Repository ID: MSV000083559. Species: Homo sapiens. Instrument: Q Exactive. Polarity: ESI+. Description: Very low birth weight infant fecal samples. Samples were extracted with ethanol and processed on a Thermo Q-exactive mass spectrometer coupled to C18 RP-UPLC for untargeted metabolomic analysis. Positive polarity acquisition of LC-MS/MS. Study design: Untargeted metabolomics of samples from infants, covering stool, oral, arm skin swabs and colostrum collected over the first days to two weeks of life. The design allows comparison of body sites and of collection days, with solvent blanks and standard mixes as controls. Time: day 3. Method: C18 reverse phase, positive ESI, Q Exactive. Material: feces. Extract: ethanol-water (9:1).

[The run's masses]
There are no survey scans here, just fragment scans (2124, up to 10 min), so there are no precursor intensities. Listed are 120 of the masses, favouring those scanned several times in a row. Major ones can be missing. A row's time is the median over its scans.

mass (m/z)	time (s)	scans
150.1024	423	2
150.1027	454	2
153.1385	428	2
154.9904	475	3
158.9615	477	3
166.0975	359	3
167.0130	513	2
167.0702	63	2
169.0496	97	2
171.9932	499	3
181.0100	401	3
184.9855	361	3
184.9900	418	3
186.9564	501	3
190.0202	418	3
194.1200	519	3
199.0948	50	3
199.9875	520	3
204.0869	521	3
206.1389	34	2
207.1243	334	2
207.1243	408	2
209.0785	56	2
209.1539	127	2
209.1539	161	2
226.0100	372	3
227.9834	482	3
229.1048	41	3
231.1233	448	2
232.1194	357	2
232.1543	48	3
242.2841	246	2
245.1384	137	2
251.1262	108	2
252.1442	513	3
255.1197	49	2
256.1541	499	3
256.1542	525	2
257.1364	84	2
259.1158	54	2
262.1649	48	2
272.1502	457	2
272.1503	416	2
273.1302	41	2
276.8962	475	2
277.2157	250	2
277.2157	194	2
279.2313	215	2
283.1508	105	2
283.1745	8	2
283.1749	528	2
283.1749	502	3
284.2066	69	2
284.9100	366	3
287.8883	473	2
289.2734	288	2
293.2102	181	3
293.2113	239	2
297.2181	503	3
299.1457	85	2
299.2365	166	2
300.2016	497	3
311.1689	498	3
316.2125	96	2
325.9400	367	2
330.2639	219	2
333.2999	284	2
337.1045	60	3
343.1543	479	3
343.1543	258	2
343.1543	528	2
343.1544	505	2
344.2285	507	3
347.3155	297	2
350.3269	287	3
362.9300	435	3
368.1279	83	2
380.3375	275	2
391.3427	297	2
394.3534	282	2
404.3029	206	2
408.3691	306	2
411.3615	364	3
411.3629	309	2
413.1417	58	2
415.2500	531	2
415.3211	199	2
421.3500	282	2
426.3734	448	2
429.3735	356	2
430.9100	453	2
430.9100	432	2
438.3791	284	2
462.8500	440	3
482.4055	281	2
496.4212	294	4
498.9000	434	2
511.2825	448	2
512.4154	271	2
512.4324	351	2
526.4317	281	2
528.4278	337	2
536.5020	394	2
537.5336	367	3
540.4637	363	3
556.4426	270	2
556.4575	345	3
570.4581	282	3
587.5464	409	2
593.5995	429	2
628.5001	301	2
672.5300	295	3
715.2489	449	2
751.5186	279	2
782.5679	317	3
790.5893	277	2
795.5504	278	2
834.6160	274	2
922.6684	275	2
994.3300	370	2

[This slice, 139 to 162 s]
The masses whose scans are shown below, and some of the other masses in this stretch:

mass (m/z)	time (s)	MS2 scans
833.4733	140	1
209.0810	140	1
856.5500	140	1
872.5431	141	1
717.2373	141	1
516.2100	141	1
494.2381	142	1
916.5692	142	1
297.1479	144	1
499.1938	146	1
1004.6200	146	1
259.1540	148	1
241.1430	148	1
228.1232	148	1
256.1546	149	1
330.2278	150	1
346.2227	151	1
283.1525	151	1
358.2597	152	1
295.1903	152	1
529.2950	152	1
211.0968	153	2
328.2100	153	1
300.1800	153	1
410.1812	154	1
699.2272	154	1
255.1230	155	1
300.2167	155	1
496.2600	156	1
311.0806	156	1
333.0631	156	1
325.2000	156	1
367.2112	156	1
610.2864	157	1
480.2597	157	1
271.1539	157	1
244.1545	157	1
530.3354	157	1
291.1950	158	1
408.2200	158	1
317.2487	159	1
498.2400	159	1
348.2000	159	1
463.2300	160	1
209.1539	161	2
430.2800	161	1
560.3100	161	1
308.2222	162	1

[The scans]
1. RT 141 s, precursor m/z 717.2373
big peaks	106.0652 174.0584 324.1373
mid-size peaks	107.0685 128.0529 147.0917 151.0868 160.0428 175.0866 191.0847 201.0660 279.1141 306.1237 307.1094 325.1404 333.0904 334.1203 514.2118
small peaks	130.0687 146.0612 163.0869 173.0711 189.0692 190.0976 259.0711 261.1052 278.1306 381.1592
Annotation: Tentatively CC1(C)SC(CN(C(=O)O)C(=O)C(NC(=O)C(NC(=O)C(N)c2ccccc2)C2NC(C(=O)O)C(C)(C)S2)c2ccccc2)NC1C(=O)O or a related isomer (C32H40N6O9S2, [M+H]+). Estimated probability 0.51. Likely class: Carboxylic acids and derivatives.
Candidates for C32H40N6O9S2 [M+H]+, with the chance of each: CC1(C)SC(CN(C(=O)O)C(=O)C(NC(=O)C(NC(=O)C(N)c2ccccc2)C2NC(C(=O)O)C(C)(C)S2)c2ccccc2)NC1C(=O)O, p=0.40; CC1(C)SC(C(NC(=O)C(NC(=O)C(NC(=O)C(N)c2ccccc2)C2NC(C(=O)O)C(C)(C)S2)c2ccccc2)C(=O)O)NC1C(=O)O, p=0.16; none of these, p=0.44
Peak formulas, by exact mass: 106.0652 C7H8N+; 128.0529 C6H10NS+; 147.0917 C9H11N2+; 151.0868 C8H11N2O+; 160.0428 C6H10NO2S+; 173.0711 C10H9N2O+; 174.0584 C7H12NO2S+; 175.0866 C10H11N2O+

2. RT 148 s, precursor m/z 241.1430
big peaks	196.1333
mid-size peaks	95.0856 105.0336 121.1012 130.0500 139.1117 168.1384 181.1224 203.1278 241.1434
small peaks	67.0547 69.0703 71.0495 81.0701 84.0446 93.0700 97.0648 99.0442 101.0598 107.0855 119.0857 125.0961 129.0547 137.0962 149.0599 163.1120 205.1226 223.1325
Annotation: Tentative composition C13H21O4+. Some main peaks are unassigned, so the spectrum may be mixed.

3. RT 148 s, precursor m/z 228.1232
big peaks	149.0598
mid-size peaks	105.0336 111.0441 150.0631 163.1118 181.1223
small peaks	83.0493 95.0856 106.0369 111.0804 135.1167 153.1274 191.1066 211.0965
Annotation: [M+NH4]+ of C11H14O4, probably 2-(2-Hydroxyethoxy)ethyl benzoate, O=C(OCCOCCO)c1ccccc1. Estimated probability 0.80. Likely class: Benzene and substituted derivatives.
Candidates for C11H14O4 [M+NH4]+, with the chance of each: 2-(2-Hydroxyethoxy)ethyl benzoate, O=C(OCCOCCO)c1ccccc1, p=0.80; none of these, p=0.20
Peak formulas, by exact mass: 105.0336 C7H5O+ benzoyl; 111.0441 C6H7O2+; 149.0598 C9H9O2+ (*CCOC(=O)c1ccccc1); 153.1274 C10H17O+ (loss of CHNO3)

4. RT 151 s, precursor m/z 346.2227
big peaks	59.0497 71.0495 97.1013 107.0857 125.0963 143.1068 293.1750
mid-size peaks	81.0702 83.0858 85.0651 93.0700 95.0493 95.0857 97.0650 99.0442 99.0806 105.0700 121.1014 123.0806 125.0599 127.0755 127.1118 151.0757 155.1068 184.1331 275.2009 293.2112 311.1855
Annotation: Ion C17H32NO6+, likely [M+NH4]+ of C17H28O6; structure open. Estimated probability 0.75.
Peak formulas, by exact mass: 59.0497 C3H7O+; 71.0495 C4H7O+; 81.0702 C6H9+; 83.0858 C6H11+; 85.0651 C5H9O+; 93.0700 C7H9+; 95.0493 C6H7O+; 95.0857 C7H11+; 97.0650 C6H9O+; 97.1013 C7H13+; 99.0442 C5H7O2+; 99.0806 C6H11O+; 105.0700 C8H9+; 107.0857 C8H11+; 121.1014 C9H13+; 123.0806 C8H11O+; 125.0599 C7H9O2+; 125.0963 C8H13O+; 127.0755 C7H11O2+; 127.1118 C8H15O+; 143.1068 C8H15O2+; 151.0757 C9H11O2+; 155.1068 C9H15O2+; 184.1331 C10H18NO2+; 293.1750 C17H25O4+ (loss of 2 H2O + NH3); 311.1855 C17H27O5+ (loss of H2O + NH3)

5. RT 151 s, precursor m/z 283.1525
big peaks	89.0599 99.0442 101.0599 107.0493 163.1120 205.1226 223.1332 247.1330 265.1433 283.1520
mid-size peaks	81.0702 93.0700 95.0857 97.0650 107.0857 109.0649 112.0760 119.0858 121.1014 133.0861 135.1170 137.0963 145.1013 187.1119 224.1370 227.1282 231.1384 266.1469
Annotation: Ion C15H23O5+, likely [M+H]+ of C15H22O5; structure open. Estimated probability 0.81.
Candidates for C15H22O5 [M+H]+, with the chance of each: artemisinin, CC1CCC2C(C)C(=O)OC3OC4(C)CCC1C32OO4, p=0.14; CC1CCC2CC(=O)OC3(C)OC4(C)CCC1C23OO4, p=0.07; CC1COC2OC3(C)CCC4C(C)C(=O)CC1C24OO3, p=0.04; none of these, p=0.75
Peak formulas, by exact mass: 81.0702 C6H9+; 89.0599 C4H9O2+; 93.0700 C7H9+; 95.0857 C7H11+; 97.0650 C6H9O+; 99.0442 C5H7O2+; 101.0599 C5H9O2+; 107.0493 C7H7O+; 107.0857 C8H11+; 109.0649 C7H9O+; 119.0858 C9H11+; 121.1014 C9H13+; 133.0861 C6H13O3+; 135.1170 C10H15+; 137.0963 C9H13O+; 145.1013 C11H13+; 163.1120 C11H15O+; 187.1119 C13H15O+; 205.1226 C13H17O2+ (loss of C2H6O3); 223.1332 C13H19O3+ (loss of C2H4O2); 227.1282 C12H19O4+ (loss of C3H4O); 247.1330 C15H19O3+ (loss of 2 H2O); 265.1433 C15H21O4+ (loss of H2O); 283.1520 C15H23O5+ precursor

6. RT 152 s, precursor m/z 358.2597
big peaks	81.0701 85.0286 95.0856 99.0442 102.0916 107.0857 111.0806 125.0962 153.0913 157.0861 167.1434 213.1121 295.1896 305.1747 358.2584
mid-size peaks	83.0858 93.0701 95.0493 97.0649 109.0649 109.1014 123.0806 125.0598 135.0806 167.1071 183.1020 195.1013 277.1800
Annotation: Tentative composition C19H36NO5+. A better scan would help confirm this. Estimated probability 0.69.
Peak formulas, by exact mass: 81.0701 C6H9+; 83.0858 C6H11+; 85.0286 C4H5O2+; 93.0701 C7H9+; 95.0493 C6H7O+; 95.0856 C7H11+; 97.0649 C6H9O+; 99.0442 C5H7O2+; 102.0916 C5H12NO+; 107.0857 C8H11+; 109.0649 C7H9O+; 109.1014 C8H13+; 111.0806 C7H11O+; 123.0806 C8H11O+; 125.0598 C7H9O2+; 125.0962 C8H13O+; 135.0806 C9H11O+; 153.0913 C9H13O2+; 157.0861 C8H13O3+; 167.1071 C10H15O2+; 167.1434 C11H19O+; 183.1020 C10H15O3+; 195.1013 C11H15O3+; 213.1121 C11H17O4+; 277.1800 C17H25O3+; 295.1896 C17H27O4+; 358.2584 C19H36NO5+ precursor

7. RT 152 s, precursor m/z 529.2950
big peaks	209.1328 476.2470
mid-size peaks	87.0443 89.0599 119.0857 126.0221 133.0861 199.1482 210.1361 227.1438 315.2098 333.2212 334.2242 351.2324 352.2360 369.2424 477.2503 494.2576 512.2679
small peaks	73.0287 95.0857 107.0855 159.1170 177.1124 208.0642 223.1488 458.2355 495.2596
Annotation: Tentative composition C26H45N2O7S+. Another ion of the same compound would help confirm this. Estimated probability 0.68.
Peak formulas, by exact mass: 87.0443 C4H7O2+; 119.0857 C9H11+; 126.0221 C2H8NO3S+; 199.1482 C15H19+; 208.0642 C7H14NO4S+; 227.1438 C16H19O+; 458.2355 C26H36NO4S+; 476.2470 C26H38NO5S+ (loss of 2 H2O + NH3); 494.2576 C26H40NO6S+ (loss of H2O + NH3); 512.2679 C26H42NO7S+ (loss of NH3)

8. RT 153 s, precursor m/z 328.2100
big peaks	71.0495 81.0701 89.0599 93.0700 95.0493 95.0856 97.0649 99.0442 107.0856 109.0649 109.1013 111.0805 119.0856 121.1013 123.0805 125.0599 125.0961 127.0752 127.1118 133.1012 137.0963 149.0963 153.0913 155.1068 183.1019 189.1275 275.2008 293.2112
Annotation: Tentative composition C17H30NO5+. A better scan would help confirm this. Estimated probability 0.81.
Peak formulas, by exact mass: 71.0495 C4H7O+; 81.0701 C6H9+; 93.0700 C7H9+; 95.0493 C6H7O+; 95.0856 C7H11+; 97.0649 C6H9O+; 99.0442 C5H7O2+; 107.0856 C8H11+; 109.0649 C7H9O+; 109.1013 C8H13+; 111.0805 C7H11O+; 119.0856 C9H11+; 121.1013 C9H13+; 123.0805 C8H11O+; 125.0599 C7H9O2+; 125.0961 C8H13O+; 127.0752 C7H11O2+; 127.1118 C8H15O+; 133.1012 C10H13+; 137.0963 C9H13O+; 149.0963 C10H13O+; 153.0913 C9H13O2+; 155.1068 C9H15O2+; 183.1019 C10H15O3+

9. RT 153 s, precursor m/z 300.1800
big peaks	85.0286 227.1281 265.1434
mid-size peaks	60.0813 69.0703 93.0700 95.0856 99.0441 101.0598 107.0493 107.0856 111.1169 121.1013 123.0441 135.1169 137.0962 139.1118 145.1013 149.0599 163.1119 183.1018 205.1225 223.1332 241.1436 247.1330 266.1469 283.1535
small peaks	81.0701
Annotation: Lipid: CAR 8:2;O (C15H25NO5, [M+H]+).
Peak formulas, by exact mass: 60.0813 C3H10N+; 69.0703 C5H9+; 81.0701 C6H9+; 85.0286 C4H5O2+; 93.0700 C7H9+; 95.0856 C7H11+; 99.0441 C5H7O2+; 101.0598 C5H9O2+; 107.0493 C7H7O+; 107.0856 C8H11+; 111.1169 C8H15+; 121.1013 C9H13+; 123.0441 C7H7O2+; 135.1169 C10H15+; 137.0962 C9H13O+; 139.1118 C9H15O+; 145.1013 C11H13+; 149.0599 C9H9O2+; 163.1119 C11H15O+; 183.1018 C10H15O3+; 205.1225 C13H17O2+; 223.1332 C13H19O3+ (loss of C2H7NO2); 227.1281 C12H19O4+ (loss of C3H7NO); 241.1436 C13H21O4+ (loss of C2H5NO); 247.1330 C15H19O3+ (loss of 2 H2O + NH3); 265.1434 C15H21O4+ (loss of H2O + NH3); 283.1535 C15H23O5+ (loss of NH3)

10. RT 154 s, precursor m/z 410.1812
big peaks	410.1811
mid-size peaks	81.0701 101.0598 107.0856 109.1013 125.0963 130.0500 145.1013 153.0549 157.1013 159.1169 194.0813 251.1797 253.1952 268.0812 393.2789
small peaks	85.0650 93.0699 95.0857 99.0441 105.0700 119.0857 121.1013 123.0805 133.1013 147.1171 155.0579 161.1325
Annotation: Tentative composition C20H28NO8+. A better scan would help confirm this. Estimated probability 0.78.
Peak formulas, by exact mass: 81.0701 C6H9+; 85.0650 C5H9O+; 93.0699 C7H9+; 95.0857 C7H11+; 99.0441 C5H7O2+; 101.0598 C5H9O2+; 105.0700 C8H9+; 107.0856 C8H11+; 109.1013 C8H13+; 119.0857 C9H11+; 121.1013 C9H13+; 123.0805 C8H11O+; 125.0963 C8H13O+; 130.0500 C5H8NO3+; 133.1013 C10H13+; 145.1013 C11H13+; 147.1171 C11H15+; 153.0549 C8H9O3+; 155.0579 C7H9NO3+•; 157.1013 C12H13+; 159.1169 C12H15+; 161.1325 C12H17+; 194.0813 C10H12NO3+; 251.1797 C19H23+; 268.0812 C12H14NO6+; 410.1811 C20H28NO8+ precursor

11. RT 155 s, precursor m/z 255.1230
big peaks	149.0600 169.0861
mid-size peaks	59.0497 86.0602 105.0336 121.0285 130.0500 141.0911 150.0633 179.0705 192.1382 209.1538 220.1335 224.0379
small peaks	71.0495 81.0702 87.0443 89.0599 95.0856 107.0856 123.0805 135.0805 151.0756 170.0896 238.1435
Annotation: Tentatively 2-[2-(2-hydroxyethoxy)ethoxy]ethyl benzoate, O=C(OCCOCCOCCO)c1ccccc1 (C13H18O5, [M+H]+). Estimated probability 0.60. Likely class: Benzene and substituted derivatives.
Candidates for C13H18O5 [M+H]+, with the chance of each: 2-[2-(2-hydroxyethoxy)ethoxy]ethyl benzoate, O=C(OCCOCCOCCO)c1ccccc1, p=0.60; none of these, p=0.40
Peak formulas, by exact mass: 59.0497 C3H7O+; 105.0336 C7H5O+; 107.0856 C8H11+; 121.0285 C7H5O2+; 123.0805 C8H11O+; 141.0911 C8H13O2+; 149.0600 C9H9O2+; 169.0861 C9H13O3+ (loss of C4H6O2); 179.0705 C10H11O3+ (loss of C3H8O2)

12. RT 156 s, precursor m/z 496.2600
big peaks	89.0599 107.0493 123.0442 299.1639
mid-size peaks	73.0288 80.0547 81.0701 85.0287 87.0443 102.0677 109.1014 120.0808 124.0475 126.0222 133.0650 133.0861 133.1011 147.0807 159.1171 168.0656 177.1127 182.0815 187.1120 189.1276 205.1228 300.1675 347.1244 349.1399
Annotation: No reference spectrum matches. No confident formula. By mass alone: 159.1171 C12H15+, 133.1011 C10H13+, 120.0808 C8H10N+, 109.1014 C8H13+, 89.0599 C4H9O2+, 87.0443 C4H7O2+, 85.0287 C4H5O2+, 81.0701 C6H9+, 73.0288 C3H5O2+. Commonly read as 89.0599 (polyethylene glycol unit), though other structures fit.

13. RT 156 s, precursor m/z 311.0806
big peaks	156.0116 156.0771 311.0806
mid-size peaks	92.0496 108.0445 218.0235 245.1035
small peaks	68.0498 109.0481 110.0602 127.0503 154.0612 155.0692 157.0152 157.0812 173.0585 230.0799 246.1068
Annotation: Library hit: Sulfadimethoxine; C12H14N4O4S; [M+H]+; O=S(=O)(Nc1cc(OC)nc(OC)n1)c1ccc(N)cc1. The isomer Sulfadoxine (COc1ncnc(NS(=O)(=O)c2ccc(N)cc2)c1OC) fits about as well. (Benzenoids > Benzene and substituted derivatives).
Peak formulas, by exact mass: 92.0496 C6H6N+; 108.0445 C6H6NO+; 110.0602 C6H8NO+; 127.0503 C5H7N2O2+; 154.0612 C6H8N3O2+; 156.0116 C6H6NO2S+; 156.0771 C6H10N3O2+; 218.0235 C6H8N3O4S+ (loss of C6H7N); 245.1035 C12H13N4O2+ (loss of H2O2S); 311.0806 C12H15N4O4S+ precursor

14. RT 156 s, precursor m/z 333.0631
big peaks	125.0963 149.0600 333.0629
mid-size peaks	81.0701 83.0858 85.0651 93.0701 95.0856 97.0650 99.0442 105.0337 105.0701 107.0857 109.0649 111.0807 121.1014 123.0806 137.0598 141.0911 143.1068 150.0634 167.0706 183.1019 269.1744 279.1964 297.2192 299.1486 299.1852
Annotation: Comes out with scan 13, and the two masses fit one molecule, C12H14N4O4S, as [M+H]+ there and [M+Na]+ here. Likely Sulfadimethoxine, COc1cc(NS(=O)(=O)c2ccc(N)cc2)nc(OC)n1 or a close isomer (C12H14N4O4S, [M+Na]+). Another ion of the same compound would help confirm this. Estimated probability 0.73.
Peak formulas, by exact mass: 81.0701 C6H9+; 83.0858 C6H11+; 85.0651 C5H9O+; 93.0701 C7H9+; 95.0856 C7H11+; 97.0650 C6H9O+; 99.0442 C5H7O2+; 105.0337 C7H5O+; 105.0701 C8H9+; 107.0857 C8H11+; 109.0649 C7H9O+; 111.0807 C7H11O+; 121.1014 C9H13+; 123.0806 C8H11O+; 125.0963 C8H13O+; 137.0598 C8H9O2+; 141.0911 C8H13O2+; 149.0600 C9H9O2+; 167.0706 C9H11O3+; 183.1019 C11H14NNa+•; 333.0629 C12H14N4NaO4S+ precursor

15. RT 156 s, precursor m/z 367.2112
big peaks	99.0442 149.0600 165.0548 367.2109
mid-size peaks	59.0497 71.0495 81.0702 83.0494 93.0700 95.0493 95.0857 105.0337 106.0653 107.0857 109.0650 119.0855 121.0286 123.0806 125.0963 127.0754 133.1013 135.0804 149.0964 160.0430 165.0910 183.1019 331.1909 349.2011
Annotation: Ion C20H31O6+, likely [M+H]+ of C20H30O6; structure open. Estimated probability 0.79.
Peak formulas, by exact mass: 59.0497 C3H7O+; 71.0495 C4H7O+; 81.0702 C6H9+; 83.0494 C5H7O+; 93.0700 C7H9+; 95.0493 C6H7O+; 95.0857 C7H11+; 99.0442 C5H7O2+; 105.0337 C7H5O+; 107.0857 C8H11+; 109.0650 C7H9O+; 119.0855 C9H11+; 121.0286 C7H5O2+; 123.0806 C8H11O+; 125.0963 C8H13O+; 127.0754 C7H11O2+; 133.1013 C10H13+; 135.0804 C9H11O+; 149.0600 C9H9O2+; 149.0964 C10H13O+; 165.0548 C9H9O3+; 165.0910 C10H13O2+; 183.1019 C10H15O3+; 331.1909 C20H27O4+ (loss of 2 H2O); 349.2011 C20H29O5+ (loss of H2O); 367.2109 C20H31O6+ precursor

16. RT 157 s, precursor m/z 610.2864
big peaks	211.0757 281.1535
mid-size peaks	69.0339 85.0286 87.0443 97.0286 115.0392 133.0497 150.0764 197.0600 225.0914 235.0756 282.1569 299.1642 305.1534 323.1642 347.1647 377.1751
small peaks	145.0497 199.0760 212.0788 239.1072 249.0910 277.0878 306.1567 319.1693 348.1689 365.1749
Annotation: Tentatively Aceroside III, OCC1(O)COC(OCC2OC(OC3CCCCc4ccc(O)c(c4)Oc4ccc(cc4)CC3)C(O)C(O)C2O)C1O or a related isomer (C30H40O12, [M+NH4]+). Estimated probability 0.52.
Candidates for C30H40O12 [M+NH4]+, with the chance of each: Aceroside III, OCC1(O)COC(OCC2OC(OC3CCCCc4ccc(O)c(c4)Oc4ccc(cc4)CC3)C(O)C(O)C2O)C1O, p=0.34; OCC1(O)COC(OCC2OC(OC3CCCCc4ccc(O)c(c4)Oc4cccc(c4)CC3)C(O)C(O)C2O)C1O, p=0.13; none of these, p=0.53
Peak formulas, by exact mass: 69.0339 C4H5O+; 85.0286 C4H5O2+; 87.0443 C4H7O2+; 97.0286 C5H5O2+; 115.0392 C5H7O3+; 133.0497 C5H9O4+; 150.0764 C5H12NO4+; 197.0600 C13H9O2+; 211.0757 C14H11O2+; 225.0914 C15H13O2+; 235.0756 C16H11O2+; 249.0910 C17H13O2+; 281.1535 C19H21O2+; 299.1642 C19H23O3+; 305.1534 C21H21O2+; 323.1642 C21H23O3+

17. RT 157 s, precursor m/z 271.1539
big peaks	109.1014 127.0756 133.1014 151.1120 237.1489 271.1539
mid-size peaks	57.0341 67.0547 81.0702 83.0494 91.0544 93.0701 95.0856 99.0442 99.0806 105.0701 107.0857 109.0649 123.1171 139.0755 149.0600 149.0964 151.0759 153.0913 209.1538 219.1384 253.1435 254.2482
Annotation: Tentative composition C14H23O5+. A better scan would help confirm this. Estimated probability 0.72.
Peak formulas, by exact mass: 57.0341 C3H5O+; 67.0547 C5H7+; 81.0702 C6H9+; 83.0494 C5H7O+; 91.0544 C7H7+; 93.0701 C7H9+; 95.0856 C7H11+; 99.0442 C5H7O2+; 99.0806 C6H11O+; 105.0701 C8H9+; 107.0857 C8H11+; 109.0649 C7H9O+; 109.1014 C8H13+; 123.1171 C9H15+; 127.0756 C7H11O2+; 133.1014 C10H13+; 139.0755 C8H11O2+; 149.0600 C9H9O2+; 149.0964 C10H13O+; 151.0759 C9H11O2+; 151.1120 C10H15O+; 153.0913 C9H13O2+; 209.1538 C13H21O2+ (loss of CH2O3); 253.1435 C14H21O4+ (loss of H2O); 271.1539 C14H23O5+ precursor

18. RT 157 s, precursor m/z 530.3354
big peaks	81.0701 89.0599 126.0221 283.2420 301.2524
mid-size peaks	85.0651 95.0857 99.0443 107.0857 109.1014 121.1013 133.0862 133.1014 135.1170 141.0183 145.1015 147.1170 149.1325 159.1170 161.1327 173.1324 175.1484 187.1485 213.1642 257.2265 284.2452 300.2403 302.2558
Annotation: Ion C27H48NO9+, likely [M+NH4]+ of C27H44O9; structure open. A better scan would help confirm this. Estimated probability 0.71.
Peak formulas, by exact mass: 81.0701 C6H9+; 85.0651 C5H9O+; 89.0599 C4H9O2+; 95.0857 C7H11+; 99.0443 C5H7O2+; 107.0857 C8H11+; 109.1014 C8H13+; 121.1013 C9H13+; 133.0862 C6H13O3+; 133.1014 C10H13+; 135.1170 C10H15+; 141.0183 C6H5O4+; 145.1015 C11H13+; 147.1170 C11H15+; 149.1325 C11H17+; 159.1170 C12H15+; 161.1327 C12H17+; 173.1324 C13H17+; 175.1484 C13H19+; 187.1485 C14H19+; 213.1642 C16H21+; 257.2265 C19H29+; 283.2420 C21H31+; 301.2524 C21H33O+

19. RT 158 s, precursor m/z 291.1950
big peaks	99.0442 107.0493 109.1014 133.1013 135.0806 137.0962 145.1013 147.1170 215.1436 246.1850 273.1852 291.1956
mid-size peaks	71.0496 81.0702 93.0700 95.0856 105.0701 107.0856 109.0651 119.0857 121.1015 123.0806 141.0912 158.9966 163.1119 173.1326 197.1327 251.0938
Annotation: Ion C18H27O3+, likely [M+H]+ of C18H26O3; structure open. Estimated probability 0.80.
Peak formulas, by exact mass: 71.0496 C4H7O+; 81.0702 C6H9+; 93.0700 C7H9+; 95.0856 C7H11+; 99.0442 C5H7O2+; 105.0701 C8H9+; 107.0493 C7H7O+; 107.0856 C8H11+; 109.0651 C7H9O+; 109.1014 C8H13+; 119.0857 C9H11+; 121.1015 C9H13+; 123.0806 C8H11O+; 133.1013 C10H13+; 135.0806 C9H11O+; 137.0962 C9H13O+; 141.0912 C8H13O2+; 145.1013 C11H13+; 147.1170 C11H15+; 163.1119 C11H15O+; 173.1326 C13H17+; 197.1327 C15H17+; 215.1436 C15H19O+ (loss of C3H8O2); 273.1852 C18H25O2+ (loss of H2O); 291.1956 C18H27O3+ precursor

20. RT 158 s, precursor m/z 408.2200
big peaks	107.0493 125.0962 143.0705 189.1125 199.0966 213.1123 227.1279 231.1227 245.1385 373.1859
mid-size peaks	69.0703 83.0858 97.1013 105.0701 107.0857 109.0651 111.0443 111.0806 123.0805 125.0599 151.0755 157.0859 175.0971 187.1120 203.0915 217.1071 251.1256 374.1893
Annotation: Ion C18H34NO9+, likely [M+NH4]+ of C18H30O9; structure open. Estimated probability 0.79.
Peak formulas, by exact mass: 69.0703 C5H9+; 83.0858 C6H11+; 97.1013 C7H13+; 105.0701 C8H9+; 107.0493 C7H7O+; 107.0857 C8H11+; 109.0651 C7H9O+; 111.0443 C6H7O2+; 111.0806 C7H11O+; 123.0805 C8H11O+; 125.0599 C7H9O2+; 125.0962 C8H13O+; 143.0705 C7H11O3+; 151.0755 C9H11O2+; 157.0859 C8H13O3+; 175.0971 C8H15O4+; 187.1120 C13H15O+; 189.1125 C9H17O4+; 199.0966 C10H15O4+; 203.0915 C9H15O5+; 213.1123 C11H17O4+; 217.1071 C10H17O5+; 227.1279 C12H19O4+; 231.1227 C11H19O5+; 245.1385 C12H21O5+; 373.1859 C18H29O8+ (loss of H2O + NH3)

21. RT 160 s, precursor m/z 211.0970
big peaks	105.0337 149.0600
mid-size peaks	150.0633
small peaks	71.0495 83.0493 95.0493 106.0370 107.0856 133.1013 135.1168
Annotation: Tentatively 2-(2-Hydroxyethoxy)ethyl benzoate, O=C(OCCOCCO)c1ccccc1 or a related isomer (C11H14O4, [M+H]+). Estimated probability 0.52. Likely class: Benzene and substituted derivatives.
Candidates for C11H14O4 [M+H]+, with the chance of each: 2-(2-Hydroxyethoxy)ethyl benzoate, O=C(OCCOCCO)c1ccccc1, p=0.44; none of these, p=0.56
Peak formulas, by exact mass: 105.0337 C7H5O+; 149.0600 C9H9O2+ (loss of C2H6O2)

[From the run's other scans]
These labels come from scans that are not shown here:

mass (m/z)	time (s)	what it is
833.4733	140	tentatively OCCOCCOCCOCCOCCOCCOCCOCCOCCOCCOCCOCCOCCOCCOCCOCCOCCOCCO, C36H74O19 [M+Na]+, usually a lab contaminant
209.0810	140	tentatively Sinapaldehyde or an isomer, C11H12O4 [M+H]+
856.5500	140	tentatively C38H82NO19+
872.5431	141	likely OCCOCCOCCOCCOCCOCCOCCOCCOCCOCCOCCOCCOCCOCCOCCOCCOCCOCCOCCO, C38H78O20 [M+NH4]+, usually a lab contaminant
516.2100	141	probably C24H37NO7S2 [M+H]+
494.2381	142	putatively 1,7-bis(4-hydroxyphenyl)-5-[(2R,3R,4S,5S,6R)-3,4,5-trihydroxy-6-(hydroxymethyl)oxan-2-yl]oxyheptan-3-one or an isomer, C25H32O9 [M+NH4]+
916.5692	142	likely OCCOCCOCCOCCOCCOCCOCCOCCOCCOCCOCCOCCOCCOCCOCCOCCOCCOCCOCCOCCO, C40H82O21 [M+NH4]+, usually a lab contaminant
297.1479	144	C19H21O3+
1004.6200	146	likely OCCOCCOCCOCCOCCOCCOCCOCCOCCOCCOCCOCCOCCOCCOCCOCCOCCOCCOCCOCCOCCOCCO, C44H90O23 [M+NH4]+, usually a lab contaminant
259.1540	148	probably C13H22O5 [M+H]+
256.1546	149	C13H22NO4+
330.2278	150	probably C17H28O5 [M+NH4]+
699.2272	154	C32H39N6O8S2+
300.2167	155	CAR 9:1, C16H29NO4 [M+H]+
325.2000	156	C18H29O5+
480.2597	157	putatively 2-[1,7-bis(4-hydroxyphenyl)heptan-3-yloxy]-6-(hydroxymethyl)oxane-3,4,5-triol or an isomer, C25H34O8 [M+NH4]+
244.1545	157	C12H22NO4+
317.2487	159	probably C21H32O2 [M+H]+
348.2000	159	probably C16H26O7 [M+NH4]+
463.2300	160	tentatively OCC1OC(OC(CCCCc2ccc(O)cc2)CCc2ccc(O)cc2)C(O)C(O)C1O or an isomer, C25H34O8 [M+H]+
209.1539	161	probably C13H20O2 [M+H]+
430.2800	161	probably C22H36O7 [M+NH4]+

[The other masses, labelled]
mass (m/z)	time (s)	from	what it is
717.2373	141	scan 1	tentatively CC1(C)SC(CN(C(=O)O)C(=O)C(NC(=O)C(NC(=O)C(N)c2ccccc2)C2NC(C(=O)O)C(C)(C)S2)c2ccccc2)NC1C(=O)O or an isomer, C32H40N6O9S2 [M+H]+
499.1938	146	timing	probably [M+Na]+ of the molecule that gives 494.2381 (C25H32O9)
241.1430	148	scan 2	tentatively C13H21O4+ (the spectrum may be mixed)
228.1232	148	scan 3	likely 2-(2-Hydroxyethoxy)ethyl benzoate, C11H14O4 [M+NH4]+, usually a lab contaminant
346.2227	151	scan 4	probably C17H28O6 [M+NH4]+
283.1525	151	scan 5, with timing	probably [M+H-NH3]+ of the molecule that gives 300.1800 (CAR 8:2;O)
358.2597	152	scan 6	tentatively C19H36NO5+
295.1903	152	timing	probably [M+H-H2O]+ of the molecule that gives 330.2278 (C17H28O5)
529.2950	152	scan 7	tentatively C26H45N2O7S+
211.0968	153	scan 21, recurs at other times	tentatively 2-(2-Hydroxyethoxy)ethyl benzoate or an isomer, C11H14O4 [M+H]+, usually a lab contaminant (perhaps background, or a peak's tail)
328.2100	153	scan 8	tentatively C17H30NO5+
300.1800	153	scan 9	CAR 8:2;O, C15H25NO5 [M+H]+
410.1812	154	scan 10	tentatively C20H28NO8+
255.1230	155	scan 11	tentatively 2-[2-(2-hydroxyethoxy)ethoxy]ethyl benzoate, C13H18O5 [M+H]+, usually a lab contaminant
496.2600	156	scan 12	no label
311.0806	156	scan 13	putatively Sulfadimethoxine or an isomer, C12H14N4O4S [M+H]+, often an added standard
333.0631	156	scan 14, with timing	probably [M+Na]+ of the molecule that gives 311.0806 (putatively Sulfadimethoxine or an isomer), often an added standard
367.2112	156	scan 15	probably C20H30O6 [M+H]+
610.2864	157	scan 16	tentatively Aceroside III or an isomer, C30H40O12 [M+NH4]+
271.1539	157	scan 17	tentatively C14H23O5+
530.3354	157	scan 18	probably C27H44O9 [M+NH4]+
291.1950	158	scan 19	probably C18H26O3 [M+H]+
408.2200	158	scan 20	probably C18H30O9 [M+NH4]+
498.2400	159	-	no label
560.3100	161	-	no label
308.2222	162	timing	probably [M+NH4]+ of the molecule that gives 291.1950 (C18H26O3)

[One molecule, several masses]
- At 142 s, 2 masses probably come from one molecule, putatively 1,7-bis(4-hydroxyphenyl)-5-[(2R,3R,4S,5S,6R)-3,4,5-trihydroxy-6-(hydroxymethyl)oxan-2-yl]oxyheptan-3-one or an isomer (C25H32O9): 494.2381 [M+NH4]+ and 499.1938 [M+Na]+.
- At 150 s, 2 masses probably come from one molecule, C17H28O5: 330.2278 [M+NH4]+ and 295.1903 [M+H-H2O]+.
- At 153 s, 2 masses probably come from one molecule, CAR 8:2;O (C15H25NO5): 300.1800 [M+H]+ and 283.1525 [M+H-NH3]+.
- At 156 s, 2 masses probably come from one molecule, putatively Sulfadimethoxine or an isomer (C12H14N4O4S), often an added standard: 311.0806 [M+H]+ and 333.0631 [M+Na]+.
- At 158 s, 2 masses probably come from one molecule, C18H26O3: 291.1950 [M+H]+ and 308.2222 [M+NH4]+.